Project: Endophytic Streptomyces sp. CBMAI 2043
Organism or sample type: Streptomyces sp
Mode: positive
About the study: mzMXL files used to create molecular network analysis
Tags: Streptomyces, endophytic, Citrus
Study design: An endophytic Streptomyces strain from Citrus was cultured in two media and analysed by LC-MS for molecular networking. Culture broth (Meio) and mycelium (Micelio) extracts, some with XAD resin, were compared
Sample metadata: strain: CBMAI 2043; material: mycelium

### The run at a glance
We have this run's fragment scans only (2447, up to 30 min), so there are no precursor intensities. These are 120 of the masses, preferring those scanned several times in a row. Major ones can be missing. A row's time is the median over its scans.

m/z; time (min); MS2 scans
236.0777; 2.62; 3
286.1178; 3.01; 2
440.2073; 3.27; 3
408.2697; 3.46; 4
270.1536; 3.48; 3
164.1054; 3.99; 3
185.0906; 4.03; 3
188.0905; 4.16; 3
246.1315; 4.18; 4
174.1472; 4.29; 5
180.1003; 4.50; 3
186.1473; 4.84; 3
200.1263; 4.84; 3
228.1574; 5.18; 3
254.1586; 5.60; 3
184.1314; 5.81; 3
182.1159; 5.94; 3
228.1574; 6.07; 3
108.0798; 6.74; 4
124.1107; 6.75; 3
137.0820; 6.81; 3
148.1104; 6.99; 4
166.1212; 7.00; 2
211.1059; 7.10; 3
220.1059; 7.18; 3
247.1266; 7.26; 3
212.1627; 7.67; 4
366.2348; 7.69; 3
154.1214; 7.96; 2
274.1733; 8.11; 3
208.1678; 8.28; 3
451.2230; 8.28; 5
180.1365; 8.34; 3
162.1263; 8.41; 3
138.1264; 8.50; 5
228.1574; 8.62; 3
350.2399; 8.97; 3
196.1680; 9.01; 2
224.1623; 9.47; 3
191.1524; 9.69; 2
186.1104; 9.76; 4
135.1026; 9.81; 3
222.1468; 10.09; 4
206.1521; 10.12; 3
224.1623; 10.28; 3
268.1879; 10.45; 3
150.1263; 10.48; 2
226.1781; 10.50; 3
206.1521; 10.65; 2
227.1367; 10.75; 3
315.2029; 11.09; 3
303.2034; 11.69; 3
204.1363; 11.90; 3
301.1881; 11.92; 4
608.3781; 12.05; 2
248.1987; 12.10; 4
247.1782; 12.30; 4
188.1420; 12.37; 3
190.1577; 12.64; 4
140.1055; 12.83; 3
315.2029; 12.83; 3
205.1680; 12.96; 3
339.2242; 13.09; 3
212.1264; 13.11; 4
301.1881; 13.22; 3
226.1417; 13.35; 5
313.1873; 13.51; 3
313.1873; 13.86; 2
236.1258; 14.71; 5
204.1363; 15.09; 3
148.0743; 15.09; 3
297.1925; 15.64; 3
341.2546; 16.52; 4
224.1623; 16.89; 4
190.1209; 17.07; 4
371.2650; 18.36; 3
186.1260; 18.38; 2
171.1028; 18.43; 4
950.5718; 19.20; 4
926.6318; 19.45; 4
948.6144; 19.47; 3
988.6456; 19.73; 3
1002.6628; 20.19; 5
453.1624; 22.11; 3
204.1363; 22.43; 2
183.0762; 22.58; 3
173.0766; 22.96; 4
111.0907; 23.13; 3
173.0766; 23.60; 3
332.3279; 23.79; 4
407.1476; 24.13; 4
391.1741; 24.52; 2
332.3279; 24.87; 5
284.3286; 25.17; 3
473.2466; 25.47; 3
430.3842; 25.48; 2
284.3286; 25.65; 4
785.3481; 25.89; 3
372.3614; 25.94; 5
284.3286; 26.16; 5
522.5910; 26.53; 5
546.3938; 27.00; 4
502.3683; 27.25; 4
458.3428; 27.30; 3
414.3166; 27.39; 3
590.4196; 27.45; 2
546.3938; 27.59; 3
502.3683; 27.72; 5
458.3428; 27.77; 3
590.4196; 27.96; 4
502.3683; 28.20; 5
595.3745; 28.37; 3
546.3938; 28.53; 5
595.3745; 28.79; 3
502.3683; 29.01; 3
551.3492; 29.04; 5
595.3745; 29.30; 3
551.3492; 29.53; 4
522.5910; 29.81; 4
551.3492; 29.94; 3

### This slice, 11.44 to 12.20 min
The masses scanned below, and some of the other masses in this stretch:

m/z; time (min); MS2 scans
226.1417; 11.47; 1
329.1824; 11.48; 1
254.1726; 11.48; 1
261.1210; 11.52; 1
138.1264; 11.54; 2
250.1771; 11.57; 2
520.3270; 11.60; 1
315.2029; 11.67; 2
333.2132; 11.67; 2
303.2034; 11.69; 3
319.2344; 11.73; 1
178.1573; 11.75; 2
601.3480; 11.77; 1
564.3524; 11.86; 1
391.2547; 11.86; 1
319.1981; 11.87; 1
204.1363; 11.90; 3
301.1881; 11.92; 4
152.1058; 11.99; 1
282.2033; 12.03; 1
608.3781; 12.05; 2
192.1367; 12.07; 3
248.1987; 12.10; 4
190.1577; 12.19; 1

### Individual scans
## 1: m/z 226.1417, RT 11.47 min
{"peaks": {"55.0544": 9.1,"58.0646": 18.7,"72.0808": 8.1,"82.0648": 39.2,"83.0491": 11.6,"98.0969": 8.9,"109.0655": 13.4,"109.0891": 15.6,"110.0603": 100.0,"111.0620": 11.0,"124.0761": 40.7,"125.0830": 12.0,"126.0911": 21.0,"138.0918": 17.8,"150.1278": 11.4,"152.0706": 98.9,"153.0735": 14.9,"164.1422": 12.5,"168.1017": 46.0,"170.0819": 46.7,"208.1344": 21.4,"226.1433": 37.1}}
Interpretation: Likely formula C12H19NO3 ([M+H]+, ion C12H20NO3+).
Annotated peaks:
226.1433: precursor
208.1344: C12H18NO2+ (loss of H2O)
170.0819: C8H12NO3+ (loss of C4H8)
168.1017: C9H14NO2+ (loss of C3H6O)
152.0706: C8H10NO2+ (loss of C4H10O)
150.1278: C10H16N+ (loss of C2H4O3)
138.0918: C8H12NO+ (loss of C4H8O2)
126.0911: C7H12NO+
124.0761: C7H10NO+
110.0603: C6H8NO+
109.0655: C7H9O+
98.0969: C6H12N+
83.0491: C5H7O+
82.0648: C5H8N+
72.0808: C4H10N+
58.0646: C3H8N+
55.0544: C4H7+

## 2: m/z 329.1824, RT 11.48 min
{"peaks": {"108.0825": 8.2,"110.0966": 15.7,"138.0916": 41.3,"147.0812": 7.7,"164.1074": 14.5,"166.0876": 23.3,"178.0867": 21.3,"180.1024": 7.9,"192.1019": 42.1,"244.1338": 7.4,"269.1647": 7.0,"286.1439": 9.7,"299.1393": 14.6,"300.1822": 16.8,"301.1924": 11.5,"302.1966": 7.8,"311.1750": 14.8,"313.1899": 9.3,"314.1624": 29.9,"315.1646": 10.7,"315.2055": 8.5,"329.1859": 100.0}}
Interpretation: The ion is C19H25N2O3+.
Annotated peaks:
329.1859: precursor
314.1624: C18H22N2O3+•
311.1750: C19H23N2O2+ (loss of H2O)
301.1924: C18H25N2O2+ (loss of CO)
300.1822: C18H24N2O2+•
299.1393: C17H19N2O3+ (loss of C2H6)
286.1439: C17H20NO3+ (loss of C2H5N)
269.1647: C17H21N2O+ (loss of C2H4O2)
244.1338: C15H18NO2+ (loss of C4H7NO)
192.1019: C11H14NO2+
180.1024: C10H14NO2+
178.0867: C10H12NO2+
164.1074: C10H14NO+
147.0812: C10H11O+
138.0916: C8H12NO+
110.0966: C7H12N+

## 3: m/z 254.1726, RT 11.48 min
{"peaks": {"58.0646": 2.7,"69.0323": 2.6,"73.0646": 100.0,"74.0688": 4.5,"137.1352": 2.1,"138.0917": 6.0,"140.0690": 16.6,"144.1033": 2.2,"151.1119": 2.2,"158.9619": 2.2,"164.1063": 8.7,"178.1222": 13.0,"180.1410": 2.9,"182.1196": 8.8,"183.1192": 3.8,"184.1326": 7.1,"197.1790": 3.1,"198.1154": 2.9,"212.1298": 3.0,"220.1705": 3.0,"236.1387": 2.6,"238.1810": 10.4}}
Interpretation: Likely formula C14H23NO3 ([M+H]+, ion C14H24NO3+).
Annotated peaks:
184.1326: C10H18NO2+ (loss of C4H6O)
178.1222: C11H16NO+ (loss of C3H8O2)
164.1063: C10H14NO+ (loss of C4H10O2)
138.0917: C8H12NO+
73.0646: C4H9O+

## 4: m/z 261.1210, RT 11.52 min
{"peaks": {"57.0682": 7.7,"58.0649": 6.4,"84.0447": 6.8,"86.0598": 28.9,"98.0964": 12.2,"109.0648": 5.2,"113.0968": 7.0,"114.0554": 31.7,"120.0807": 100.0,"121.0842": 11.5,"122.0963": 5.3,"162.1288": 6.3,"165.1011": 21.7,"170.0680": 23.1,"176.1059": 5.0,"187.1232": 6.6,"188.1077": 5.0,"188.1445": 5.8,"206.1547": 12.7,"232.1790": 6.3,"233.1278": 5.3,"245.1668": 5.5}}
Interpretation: The ion is C14H17N2O3+. Likely class: Carboxylic acids and derivatives.
Annotated peaks:
233.1278: C13H17N2O2+ (loss of CO)
188.1077: C12H14NO+ (loss of C2H3NO2)
187.1232: C12H15N2+ (loss of C2H2O3)
170.0680: C7H10N2O3+•
162.1288: C11H16N+ (loss of C3HNO3)
122.0963: C8H12N+
120.0807: C8H10N+
114.0554: C5H8NO2+
113.0968: C7H13O+
109.0648: C7H9O+
98.0964: C6H12N+
86.0598: C4H8NO+
84.0447: C4H6NO+
58.0649: C3H8N+

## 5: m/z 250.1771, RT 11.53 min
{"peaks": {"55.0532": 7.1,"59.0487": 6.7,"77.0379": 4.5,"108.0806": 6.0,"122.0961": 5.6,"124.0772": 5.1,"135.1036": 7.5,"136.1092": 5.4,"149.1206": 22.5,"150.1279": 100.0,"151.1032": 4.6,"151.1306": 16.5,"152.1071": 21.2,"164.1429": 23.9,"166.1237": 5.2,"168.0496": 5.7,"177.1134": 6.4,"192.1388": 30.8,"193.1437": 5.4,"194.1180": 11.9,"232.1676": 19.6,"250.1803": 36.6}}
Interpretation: The ion is C15H24NO2+.
Annotated peaks:
250.1803: precursor
194.1180: C11H16NO2+ (loss of C4H8)
192.1388: C12H18NO+ (loss of C3H6O)
166.1237: C10H16NO+ (loss of C5H8O)
164.1429: C11H18N+ (loss of C4H6O2)
152.1071: C9H14NO+ (loss of C6H10O)
150.1279: C10H16N+
149.1206: C10H15N+•
122.0961: C8H12N+
108.0806: C7H10N+
77.0379: C6H5+
59.0487: C3H7O+

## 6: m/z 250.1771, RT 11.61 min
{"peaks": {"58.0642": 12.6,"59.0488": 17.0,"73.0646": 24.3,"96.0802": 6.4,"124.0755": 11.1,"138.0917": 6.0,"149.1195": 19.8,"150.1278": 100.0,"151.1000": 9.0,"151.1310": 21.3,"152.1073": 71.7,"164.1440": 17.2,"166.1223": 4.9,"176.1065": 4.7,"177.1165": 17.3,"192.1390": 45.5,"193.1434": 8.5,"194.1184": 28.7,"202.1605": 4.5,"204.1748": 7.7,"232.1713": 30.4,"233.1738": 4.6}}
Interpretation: The ion is C15H24NO2+.
Annotated peaks:
204.1748: C14H22N+ (loss of CH2O2)
194.1184: C11H16NO2+ (loss of C4H8)
192.1390: C12H18NO+ (loss of C3H6O)
176.1065: C11H14NO+ (loss of C4H10O)
166.1223: C10H16NO+ (loss of C5H8O)
164.1440: C11H18N+ (loss of C4H6O2)
152.1073: C9H14NO+ (loss of C6H10O)
150.1278: C10H16N+
149.1195: C10H15N+•
138.0917: C8H12NO+
124.0755: C7H10NO+
96.0802: C6H10N+
73.0646: C4H9O+
59.0488: C3H7O+
58.0642: C3H8N+

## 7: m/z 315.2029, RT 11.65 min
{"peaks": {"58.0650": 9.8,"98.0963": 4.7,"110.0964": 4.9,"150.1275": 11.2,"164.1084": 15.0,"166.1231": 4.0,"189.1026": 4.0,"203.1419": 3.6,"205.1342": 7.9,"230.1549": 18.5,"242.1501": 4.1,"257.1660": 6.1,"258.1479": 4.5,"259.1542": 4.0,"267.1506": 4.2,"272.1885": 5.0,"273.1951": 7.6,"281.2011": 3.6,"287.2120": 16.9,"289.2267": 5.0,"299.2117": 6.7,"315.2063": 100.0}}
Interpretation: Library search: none. No formula scored well. Losses from the precursor: CO to 287.2120, C2H2O to 273.1951. Small ions: 166.1231 C10H16NO+, 150.1275 C10H16N+, 110.0964 C7H12N+, 98.0963 C6H12N+, 58.0650 C3H8N+.

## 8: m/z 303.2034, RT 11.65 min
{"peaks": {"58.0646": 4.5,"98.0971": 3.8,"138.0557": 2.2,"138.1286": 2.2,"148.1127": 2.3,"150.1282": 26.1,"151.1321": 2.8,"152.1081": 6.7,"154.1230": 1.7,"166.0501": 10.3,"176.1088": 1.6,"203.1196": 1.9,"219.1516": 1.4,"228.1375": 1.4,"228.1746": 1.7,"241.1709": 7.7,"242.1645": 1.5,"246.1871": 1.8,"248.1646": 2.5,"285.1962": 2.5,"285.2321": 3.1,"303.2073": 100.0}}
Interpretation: Ion formula probably C18H27N2O2+. A better scan would help confirm this.
Annotated peaks:
303.2073: precursor
285.1962: C18H25N2O+ (loss of H2O)
248.1646: C15H22NO2+ (loss of C3H5N)
241.1709: C16H21N2+ (loss of C2H6O2)
228.1746: C16H22N+ (loss of C2H5NO2)
228.1375: C15H18NO+ (loss of C3H9NO)
154.1230: C9H16NO+
150.1282: C10H16N+
148.1127: C10H14N+
138.1286: C9H16N+
138.0557: C7H8NO2+
98.0971: C6H12N+
58.0646: C3H8N+

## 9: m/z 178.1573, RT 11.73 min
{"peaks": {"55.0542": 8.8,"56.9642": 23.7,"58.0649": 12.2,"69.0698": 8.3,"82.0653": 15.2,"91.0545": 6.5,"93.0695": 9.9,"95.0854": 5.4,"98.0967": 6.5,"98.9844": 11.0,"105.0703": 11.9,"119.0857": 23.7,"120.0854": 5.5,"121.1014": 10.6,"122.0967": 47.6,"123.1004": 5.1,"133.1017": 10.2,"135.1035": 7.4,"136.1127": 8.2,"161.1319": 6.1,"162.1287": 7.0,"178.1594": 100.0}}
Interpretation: Likely formula C12H19N ([M+H]+, ion C12H20N+).
Annotated peaks:
178.1594: precursor
162.1287: C11H16N+ (loss of CH4)
161.1319: C12H17+ (loss of NH3)
136.1127: C9H14N+ (loss of C3H6)
135.1035: C9H13N+•
133.1017: C10H13+ (loss of C2H7N)
122.0967: C8H12N+ (loss of C4H8)
121.1014: C9H13+ (loss of C3H7N)
119.0857: C9H11+ (loss of C3H9N)
105.0703: C8H9+ (loss of C4H11N)
98.0967: C6H12N+ (loss of C6H8)
95.0854: C7H11+ (loss of C5H9N)
93.0695: C7H9+ (loss of C5H11N)
91.0545: C7H7+ (loss of C5H13N)
82.0653: C5H8N+ (loss of C7H12)
69.0698: C5H9+
58.0649: C3H8N+
55.0542: C4H7+

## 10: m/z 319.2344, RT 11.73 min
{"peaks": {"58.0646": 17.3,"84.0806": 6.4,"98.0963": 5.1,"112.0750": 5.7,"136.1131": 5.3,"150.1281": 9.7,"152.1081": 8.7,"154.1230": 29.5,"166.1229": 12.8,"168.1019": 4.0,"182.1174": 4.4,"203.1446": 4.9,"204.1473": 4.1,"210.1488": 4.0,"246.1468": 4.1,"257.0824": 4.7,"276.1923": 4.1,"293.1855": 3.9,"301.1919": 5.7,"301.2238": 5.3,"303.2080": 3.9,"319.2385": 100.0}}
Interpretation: Likely formula C19H30N2O2 ([M+H]+, ion C19H31N2O2+).
Annotated peaks:
319.2385: precursor
303.2080: C18H27N2O2+ (loss of CH4)
210.1488: C12H20NO2+
182.1174: C10H16NO2+
168.1019: C9H14NO2+
166.1229: C10H16NO+
154.1230: C9H16NO+
150.1281: C10H16N+
136.1131: C9H14N+
112.0750: C6H10NO+
98.0963: C6H12N+
84.0806: C5H10N+
58.0646: C3H8N+

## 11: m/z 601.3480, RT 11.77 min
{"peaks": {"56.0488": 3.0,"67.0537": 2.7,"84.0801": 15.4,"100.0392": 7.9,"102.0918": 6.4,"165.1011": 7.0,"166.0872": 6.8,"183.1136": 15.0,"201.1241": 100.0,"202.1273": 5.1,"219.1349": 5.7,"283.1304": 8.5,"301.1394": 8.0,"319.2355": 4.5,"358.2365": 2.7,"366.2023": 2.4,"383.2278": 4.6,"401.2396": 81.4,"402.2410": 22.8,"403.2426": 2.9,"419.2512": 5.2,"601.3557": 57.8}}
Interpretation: Likely deferrioxamine E, O=C1CCC(O)=NCCCCCN(O)C(=O)CCC(O)=NCCCCCN(O)C(=O)CCC(O)=NCCCCCN1O (C27H48N6O9, [M+H]+). Likely class: Macrolactams.
Chance of each structure for C27H48N6O9 [M+H]+:
deferrioxamine E, O=C1CCC(O)=NCCCCCN(O)C(=O)CCC(O)=NCCCCCN(O)C(=O)CCC(O)=NCCCCCN1O 75%
other 25%
Annotated peaks:
601.3557: precursor
419.2512: C18H35N4O7+
401.2396: C18H33N4O6+
201.1241: C9H17N2O3+
183.1136: C9H15N2O2+
166.0872: C9H12NO2+
102.0918: C5H12NO+
100.0392: C4H6NO2+
84.0801: C5H10N+

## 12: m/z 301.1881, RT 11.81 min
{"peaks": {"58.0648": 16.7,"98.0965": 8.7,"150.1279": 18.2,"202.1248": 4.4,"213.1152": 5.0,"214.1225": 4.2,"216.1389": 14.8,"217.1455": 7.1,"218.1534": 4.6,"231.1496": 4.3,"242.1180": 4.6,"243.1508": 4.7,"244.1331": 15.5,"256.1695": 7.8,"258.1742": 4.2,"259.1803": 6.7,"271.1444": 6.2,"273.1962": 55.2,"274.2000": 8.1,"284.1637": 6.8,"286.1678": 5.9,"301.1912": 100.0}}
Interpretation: The ion is C18H25N2O2+.
Annotated peaks:
301.1912: precursor
286.1678: C17H22N2O2+•
284.1637: C18H22NO2+ (loss of NH3)
273.1962: C17H25N2O+ (loss of CO)
271.1444: C16H19N2O2+ (loss of C2H6)
259.1803: C16H23N2O+ (loss of C2H2O)
256.1695: C17H22NO+ (loss of CH3NO)
244.1331: C15H18NO2+ (loss of C3H7N)
242.1180: C15H16NO2+ (loss of C3H9N)
231.1496: C14H19N2O+ (loss of C4H6O)
218.1534: C14H20NO+ (loss of C4H5NO)
217.1455: C14H19NO+•
216.1389: C14H18NO+ (loss of C4H7NO)
214.1225: C14H16NO+ (loss of C4H9NO)
150.1279: C10H16N+
98.0965: C6H12N+
58.0648: C3H8N+

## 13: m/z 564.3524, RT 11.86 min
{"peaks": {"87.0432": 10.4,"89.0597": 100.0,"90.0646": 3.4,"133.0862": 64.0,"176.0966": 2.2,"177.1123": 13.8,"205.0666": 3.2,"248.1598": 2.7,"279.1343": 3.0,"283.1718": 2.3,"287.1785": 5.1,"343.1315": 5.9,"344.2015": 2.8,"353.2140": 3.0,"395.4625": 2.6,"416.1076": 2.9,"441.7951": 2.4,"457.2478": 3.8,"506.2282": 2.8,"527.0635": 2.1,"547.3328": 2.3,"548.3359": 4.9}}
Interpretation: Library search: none. No formula scored well. Small ions: 133.0862 C6H13O3+, 89.0597 C4H9O2+.

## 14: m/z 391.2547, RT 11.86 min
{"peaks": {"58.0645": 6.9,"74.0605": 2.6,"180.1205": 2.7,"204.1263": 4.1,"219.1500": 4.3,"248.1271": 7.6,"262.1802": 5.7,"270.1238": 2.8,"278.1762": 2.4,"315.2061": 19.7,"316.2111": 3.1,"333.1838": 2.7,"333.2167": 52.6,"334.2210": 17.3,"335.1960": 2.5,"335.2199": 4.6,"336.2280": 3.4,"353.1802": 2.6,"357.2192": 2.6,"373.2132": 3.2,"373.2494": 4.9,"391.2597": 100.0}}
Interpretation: Ion formula probably C22H35N2O4+.
Annotated peaks:
391.2597: precursor
373.2494: C22H33N2O3+ (loss of H2O)
357.2192: C21H29N2O3+
335.1960: C18H27N2O4+ (loss of C4H8)
333.2167: C19H29N2O3+ (loss of C3H6O)
315.2061: C19H27N2O2+ (loss of C3H8O2)
278.1762: C16H24NO3+
262.1802: C16H24NO2+
248.1271: C14H18NO3+
219.1500: C13H19N2O+
74.0605: C3H8NO+
58.0645: C3H8N+

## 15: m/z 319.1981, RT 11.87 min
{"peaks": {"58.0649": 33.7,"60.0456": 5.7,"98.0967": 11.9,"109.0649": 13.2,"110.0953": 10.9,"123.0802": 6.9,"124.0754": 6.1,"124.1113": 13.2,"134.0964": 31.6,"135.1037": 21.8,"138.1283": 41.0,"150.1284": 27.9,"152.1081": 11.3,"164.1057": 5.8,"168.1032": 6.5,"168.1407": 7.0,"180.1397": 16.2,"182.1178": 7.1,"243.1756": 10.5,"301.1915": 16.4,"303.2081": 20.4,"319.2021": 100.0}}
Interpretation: Ion formula probably C18H27N2O3+.
Annotated peaks:
319.2021: precursor
301.1915: C18H25N2O2+ (loss of H2O)
243.1756: C17H23O+ (loss of CH4N2O2)
182.1178: C10H16NO2+
150.1284: C10H16N+
138.1283: C9H16N+
135.1037: C9H13N+•
134.0964: C9H12N+
124.1113: C8H14N+
124.0754: C7H10NO+
123.0802: C8H11O+
109.0649: C7H9O+
98.0967: C6H12N+
58.0649: C3H8N+

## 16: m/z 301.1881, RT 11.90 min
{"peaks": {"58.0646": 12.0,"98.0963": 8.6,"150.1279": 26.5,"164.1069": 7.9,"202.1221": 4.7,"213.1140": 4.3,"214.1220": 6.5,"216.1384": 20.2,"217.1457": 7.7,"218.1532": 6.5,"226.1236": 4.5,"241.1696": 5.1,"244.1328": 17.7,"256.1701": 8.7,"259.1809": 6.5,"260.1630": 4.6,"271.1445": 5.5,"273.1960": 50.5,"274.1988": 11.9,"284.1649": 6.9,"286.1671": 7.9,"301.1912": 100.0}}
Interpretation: The ion is C18H25N2O2+.
Annotated peaks:
301.1912: precursor
286.1671: C17H22N2O2+•
284.1649: C18H22NO2+ (loss of NH3)
273.1960: C17H25N2O+ (loss of CO)
271.1445: C16H19N2O2+ (loss of C2H6)
259.1809: C16H23N2O+ (loss of C2H2O)
256.1701: C17H22NO+ (loss of CH3NO)
244.1328: C15H18NO2+ (loss of C3H7N)
241.1696: C16H21N2+ (loss of C2H4O2)
226.1236: C15H16NO+ (loss of C3H9NO)
218.1532: C14H20NO+ (loss of C4H5NO)
217.1457: C14H19NO+•
216.1384: C14H18NO+ (loss of C4H7NO)
214.1220: C14H16NO+ (loss of C4H9NO)
202.1221: C13H16NO+ (loss of C5H9NO)
164.1069: C10H14NO+
150.1279: C10H16N+
98.0963: C6H12N+
58.0646: C3H8N+

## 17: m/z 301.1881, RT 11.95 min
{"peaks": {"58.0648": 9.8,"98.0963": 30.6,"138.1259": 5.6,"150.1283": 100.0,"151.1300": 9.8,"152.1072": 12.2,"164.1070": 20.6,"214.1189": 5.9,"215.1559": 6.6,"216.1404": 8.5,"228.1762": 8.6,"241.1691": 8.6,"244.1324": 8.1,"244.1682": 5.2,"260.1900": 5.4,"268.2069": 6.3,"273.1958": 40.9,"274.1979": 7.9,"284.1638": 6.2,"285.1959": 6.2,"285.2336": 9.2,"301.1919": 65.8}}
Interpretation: Likely formula C18H24N2O2 ([M+H]+, ion C18H25N2O2+).
Annotated peaks:
301.1919: precursor
284.1638: C18H22NO2+ (loss of NH3)
273.1958: C17H25N2O+ (loss of CO)
244.1324: C15H18NO2+ (loss of C3H7N)
241.1691: C16H21N2+ (loss of C2H4O2)
164.1070: C10H14NO+
152.1072: C9H14NO+
150.1283: C10H16N+
98.0963: C6H12N+
58.0648: C3H8N+

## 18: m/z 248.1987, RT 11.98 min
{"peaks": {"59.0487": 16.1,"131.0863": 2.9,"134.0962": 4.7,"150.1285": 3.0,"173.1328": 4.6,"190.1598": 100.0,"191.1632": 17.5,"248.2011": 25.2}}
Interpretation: The ion is C16H26NO+.
Annotated peaks:
248.2011: precursor
190.1598: C13H20N+ (loss of C3H6O)
173.1328: C13H17+ (loss of C3H9NO)
134.0962: C9H12N+
59.0487: C3H7O+

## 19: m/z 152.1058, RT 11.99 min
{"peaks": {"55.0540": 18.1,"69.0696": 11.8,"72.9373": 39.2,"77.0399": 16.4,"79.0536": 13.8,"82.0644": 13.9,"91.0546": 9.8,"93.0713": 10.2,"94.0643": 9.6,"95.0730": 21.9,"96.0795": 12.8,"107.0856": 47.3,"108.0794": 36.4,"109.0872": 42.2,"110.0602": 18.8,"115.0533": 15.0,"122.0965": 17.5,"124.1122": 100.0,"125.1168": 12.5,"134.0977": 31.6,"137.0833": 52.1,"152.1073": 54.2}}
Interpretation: Likely formula C9H13NO ([M+H]+, ion C9H14NO+).
Annotated peaks:
152.1073: precursor
137.0833: C8H11NO+•
124.1122: C8H14N+ (loss of CO)
122.0965: C8H12N+ (loss of CH2O)
110.0602: C6H8NO+ (loss of C3H6)
107.0856: C8H11+ (loss of CH3NO)
94.0643: C6H8N+ (loss of C3H6O)
91.0546: C7H7+ (loss of C2H7NO)
82.0644: C5H8N+ (loss of C4H6O)
79.0536: C6H7+ (loss of C3H7NO)
69.0696: C5H9+ (loss of C4H5NO)
55.0540: C4H7+ (loss of C5H7NO)

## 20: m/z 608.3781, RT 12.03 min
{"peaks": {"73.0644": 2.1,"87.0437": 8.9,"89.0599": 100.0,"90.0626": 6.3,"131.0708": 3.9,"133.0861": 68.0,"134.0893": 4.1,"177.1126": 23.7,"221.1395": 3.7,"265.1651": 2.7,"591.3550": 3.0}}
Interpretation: HO-PEG13-OH, OCCOCCOCCOCCOCCOCCOCCOCCOCCOCCOCCOCCOCCO; C26H54O14, [M+NH4]+. No standard was run. Likely class: Organooxygen compounds.
Chance of each structure for C26H54O14 [M+NH4]+:
HO-PEG13-OH, OCCOCCOCCOCCOCCOCCOCCOCCOCCOCCOCCOCCOCCO 97%
other 3%
Annotated peaks:
177.1126: C8H17O4+ (piece *CCOCCOCCOCCO)
133.0861: C6H13O3+ (piece *CCOCCOCCO)
89.0599: C4H9O2+ (piece *CCOCCO)
87.0437: C4H7O2+

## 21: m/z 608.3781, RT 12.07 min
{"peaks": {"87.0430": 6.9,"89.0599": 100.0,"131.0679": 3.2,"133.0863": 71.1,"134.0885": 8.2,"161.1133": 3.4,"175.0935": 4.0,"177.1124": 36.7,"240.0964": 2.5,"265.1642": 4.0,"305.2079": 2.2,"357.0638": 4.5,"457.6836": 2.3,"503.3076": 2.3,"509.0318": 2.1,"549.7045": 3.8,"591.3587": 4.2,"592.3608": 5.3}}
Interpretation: HO-PEG13-OH, OCCOCCOCCOCCOCCOCCOCCOCCOCCOCCOCCOCCOCCO; C26H54O14, [M+NH4]+. No standard was run. Likely class: Organooxygen compounds.
Chance of each structure for C26H54O14 [M+NH4]+:
HO-PEG13-OH, OCCOCCOCCOCCOCCOCCOCCOCCOCCOCCOCCOCCOCCO 95%
other 5%
Annotated peaks:
591.3587: C26H55O14+ (loss of NH3)
265.1642: C12H25O6+ (piece *CCOCCOCCOCCOCCOCCO)
177.1124: C8H17O4+ (piece *CCOCCOCCOCCO)
133.0863: C6H13O3+ (piece *CCOCCOCCO)
89.0599: C4H9O2+ (piece *CCOCCO)

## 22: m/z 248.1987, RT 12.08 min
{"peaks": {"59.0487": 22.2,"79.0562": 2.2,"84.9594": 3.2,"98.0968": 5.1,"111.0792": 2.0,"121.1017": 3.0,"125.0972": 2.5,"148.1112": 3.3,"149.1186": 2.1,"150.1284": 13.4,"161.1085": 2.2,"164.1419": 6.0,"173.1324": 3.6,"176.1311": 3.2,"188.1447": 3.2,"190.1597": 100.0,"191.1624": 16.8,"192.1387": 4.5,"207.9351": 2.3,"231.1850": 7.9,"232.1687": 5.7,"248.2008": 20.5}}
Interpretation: The ion is C16H26NO+.
Annotated peaks:
248.2008: precursor
232.1687: C15H22NO+ (loss of CH4)
192.1387: C12H18NO+ (loss of C4H8)
190.1597: C13H20N+ (loss of C3H6O)
150.1284: C10H16N+ (loss of C6H10O)
98.0968: C6H12N+
59.0487: C3H7O+

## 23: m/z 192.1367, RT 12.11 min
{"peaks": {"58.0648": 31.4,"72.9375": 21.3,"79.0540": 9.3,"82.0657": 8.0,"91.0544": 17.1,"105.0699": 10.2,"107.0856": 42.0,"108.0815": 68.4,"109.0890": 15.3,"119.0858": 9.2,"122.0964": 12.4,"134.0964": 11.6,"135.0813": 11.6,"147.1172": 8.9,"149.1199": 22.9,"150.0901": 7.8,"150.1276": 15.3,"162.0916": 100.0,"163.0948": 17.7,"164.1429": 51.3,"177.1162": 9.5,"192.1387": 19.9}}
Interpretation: Likely formula C12H17NO ([M+H]+, ion C12H18NO+).
Annotated peaks:
192.1387: precursor
164.1429: C11H18N+ (loss of CO)
162.0916: C10H12NO+ (loss of C2H6)
150.1276: C10H16N+ (loss of C2H2O)
149.1199: C10H15N+•
147.1172: C11H15+ (loss of CH3NO)
135.0813: C9H11O+ (loss of C3H7N)
134.0964: C9H12N+ (loss of C3H6O)
122.0964: C8H12N+ (loss of C4H6O)
119.0858: C9H11+ (loss of C3H7NO)
108.0815: C7H10N+ (loss of C5H8O)
107.0856: C8H11+ (loss of C4H7NO)
105.0699: C8H9+ (loss of C4H9NO)
91.0544: C7H7+
82.0657: C5H8N+
79.0540: C6H7+
58.0648: C3H8N+

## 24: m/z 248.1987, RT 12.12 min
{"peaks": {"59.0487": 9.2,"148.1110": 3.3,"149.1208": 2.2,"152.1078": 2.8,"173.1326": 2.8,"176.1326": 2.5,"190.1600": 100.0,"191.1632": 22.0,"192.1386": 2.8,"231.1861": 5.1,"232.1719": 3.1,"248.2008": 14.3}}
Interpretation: The ion is C16H26NO+.
Annotated peaks:
248.2008: precursor
190.1600: C13H20N+ (loss of C3H6O)
59.0487: C3H7O+

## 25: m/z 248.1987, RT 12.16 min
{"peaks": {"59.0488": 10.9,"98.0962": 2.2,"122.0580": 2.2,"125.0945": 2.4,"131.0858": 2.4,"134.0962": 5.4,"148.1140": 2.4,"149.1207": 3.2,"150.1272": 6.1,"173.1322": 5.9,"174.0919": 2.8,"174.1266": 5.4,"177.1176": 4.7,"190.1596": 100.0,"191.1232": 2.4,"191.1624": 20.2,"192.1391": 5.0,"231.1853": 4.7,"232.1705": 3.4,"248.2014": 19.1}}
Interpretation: The ion is C16H26NO+.
Annotated peaks:
248.2014: precursor
192.1391: C12H18NO+ (loss of C4H8)
190.1596: C13H20N+ (loss of C3H6O)
173.1322: C13H17+ (loss of C3H9NO)
150.1272: C10H16N+ (loss of C6H10O)
134.0962: C9H12N+
59.0488: C3H7O+

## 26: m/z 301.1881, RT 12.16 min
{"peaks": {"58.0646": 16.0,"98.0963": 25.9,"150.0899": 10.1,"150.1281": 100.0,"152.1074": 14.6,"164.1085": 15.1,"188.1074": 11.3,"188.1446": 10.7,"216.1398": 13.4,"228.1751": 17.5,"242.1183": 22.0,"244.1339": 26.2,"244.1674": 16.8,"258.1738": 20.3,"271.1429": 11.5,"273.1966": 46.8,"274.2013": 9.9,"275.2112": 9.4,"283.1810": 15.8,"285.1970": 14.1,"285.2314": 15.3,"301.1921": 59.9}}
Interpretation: Ion formula probably C18H25N2O2+.
Annotated peaks:
301.1921: precursor
283.1810: C18H23N2O+ (loss of H2O)
273.1966: C17H25N2O+ (loss of CO)
271.1429: C16H19N2O2+ (loss of C2H6)
258.1738: C16H22N2O+•
244.1339: C15H18NO2+ (loss of C3H7N)
242.1183: C15H16NO2+ (loss of C3H9N)
228.1751: C16H22N+ (loss of C2H3NO2)
188.1074: C12H14NO+
152.1074: C9H14NO+
150.1281: C10H16N+
98.0963: C6H12N+
58.0646: C3H8N+

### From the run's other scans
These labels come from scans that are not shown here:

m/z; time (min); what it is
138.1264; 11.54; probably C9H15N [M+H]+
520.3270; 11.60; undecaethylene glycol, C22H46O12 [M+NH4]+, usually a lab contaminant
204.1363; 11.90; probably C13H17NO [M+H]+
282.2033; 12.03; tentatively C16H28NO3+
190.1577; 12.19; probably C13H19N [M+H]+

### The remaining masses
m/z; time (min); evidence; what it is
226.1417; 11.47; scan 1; probably C12H19NO3 [M+H]+
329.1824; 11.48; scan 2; C19H25N2O3+
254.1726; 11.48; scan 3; probably C14H23NO3 [M+H]+
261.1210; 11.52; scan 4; C14H17N2O3+
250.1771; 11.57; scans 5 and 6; C15H24NO2+
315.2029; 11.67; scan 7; unknown
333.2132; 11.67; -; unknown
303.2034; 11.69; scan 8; tentatively C18H27N2O2+
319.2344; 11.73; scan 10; probably C19H30N2O2 [M+H]+
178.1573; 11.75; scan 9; probably C12H19N [M+H]+
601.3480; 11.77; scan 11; likely deferrioxamine E, C27H48N6O9 [M+H]+
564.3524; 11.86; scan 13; unknown
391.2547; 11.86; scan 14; tentatively C22H35N2O4+
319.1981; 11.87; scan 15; tentatively C18H27N2O3+
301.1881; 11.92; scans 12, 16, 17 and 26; probably C18H24N2O2 [M+H]+
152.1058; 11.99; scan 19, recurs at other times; probably C9H13NO [M+H]+ (perhaps background, or a peak's tail)
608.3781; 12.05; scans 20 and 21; HO-PEG13-OH, C26H54O14 [M+NH4]+, usually a lab contaminant
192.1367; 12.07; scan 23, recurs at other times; probably C12H17NO [M+H]+ (perhaps background, or a peak's tail)
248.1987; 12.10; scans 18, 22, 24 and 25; C16H26NO+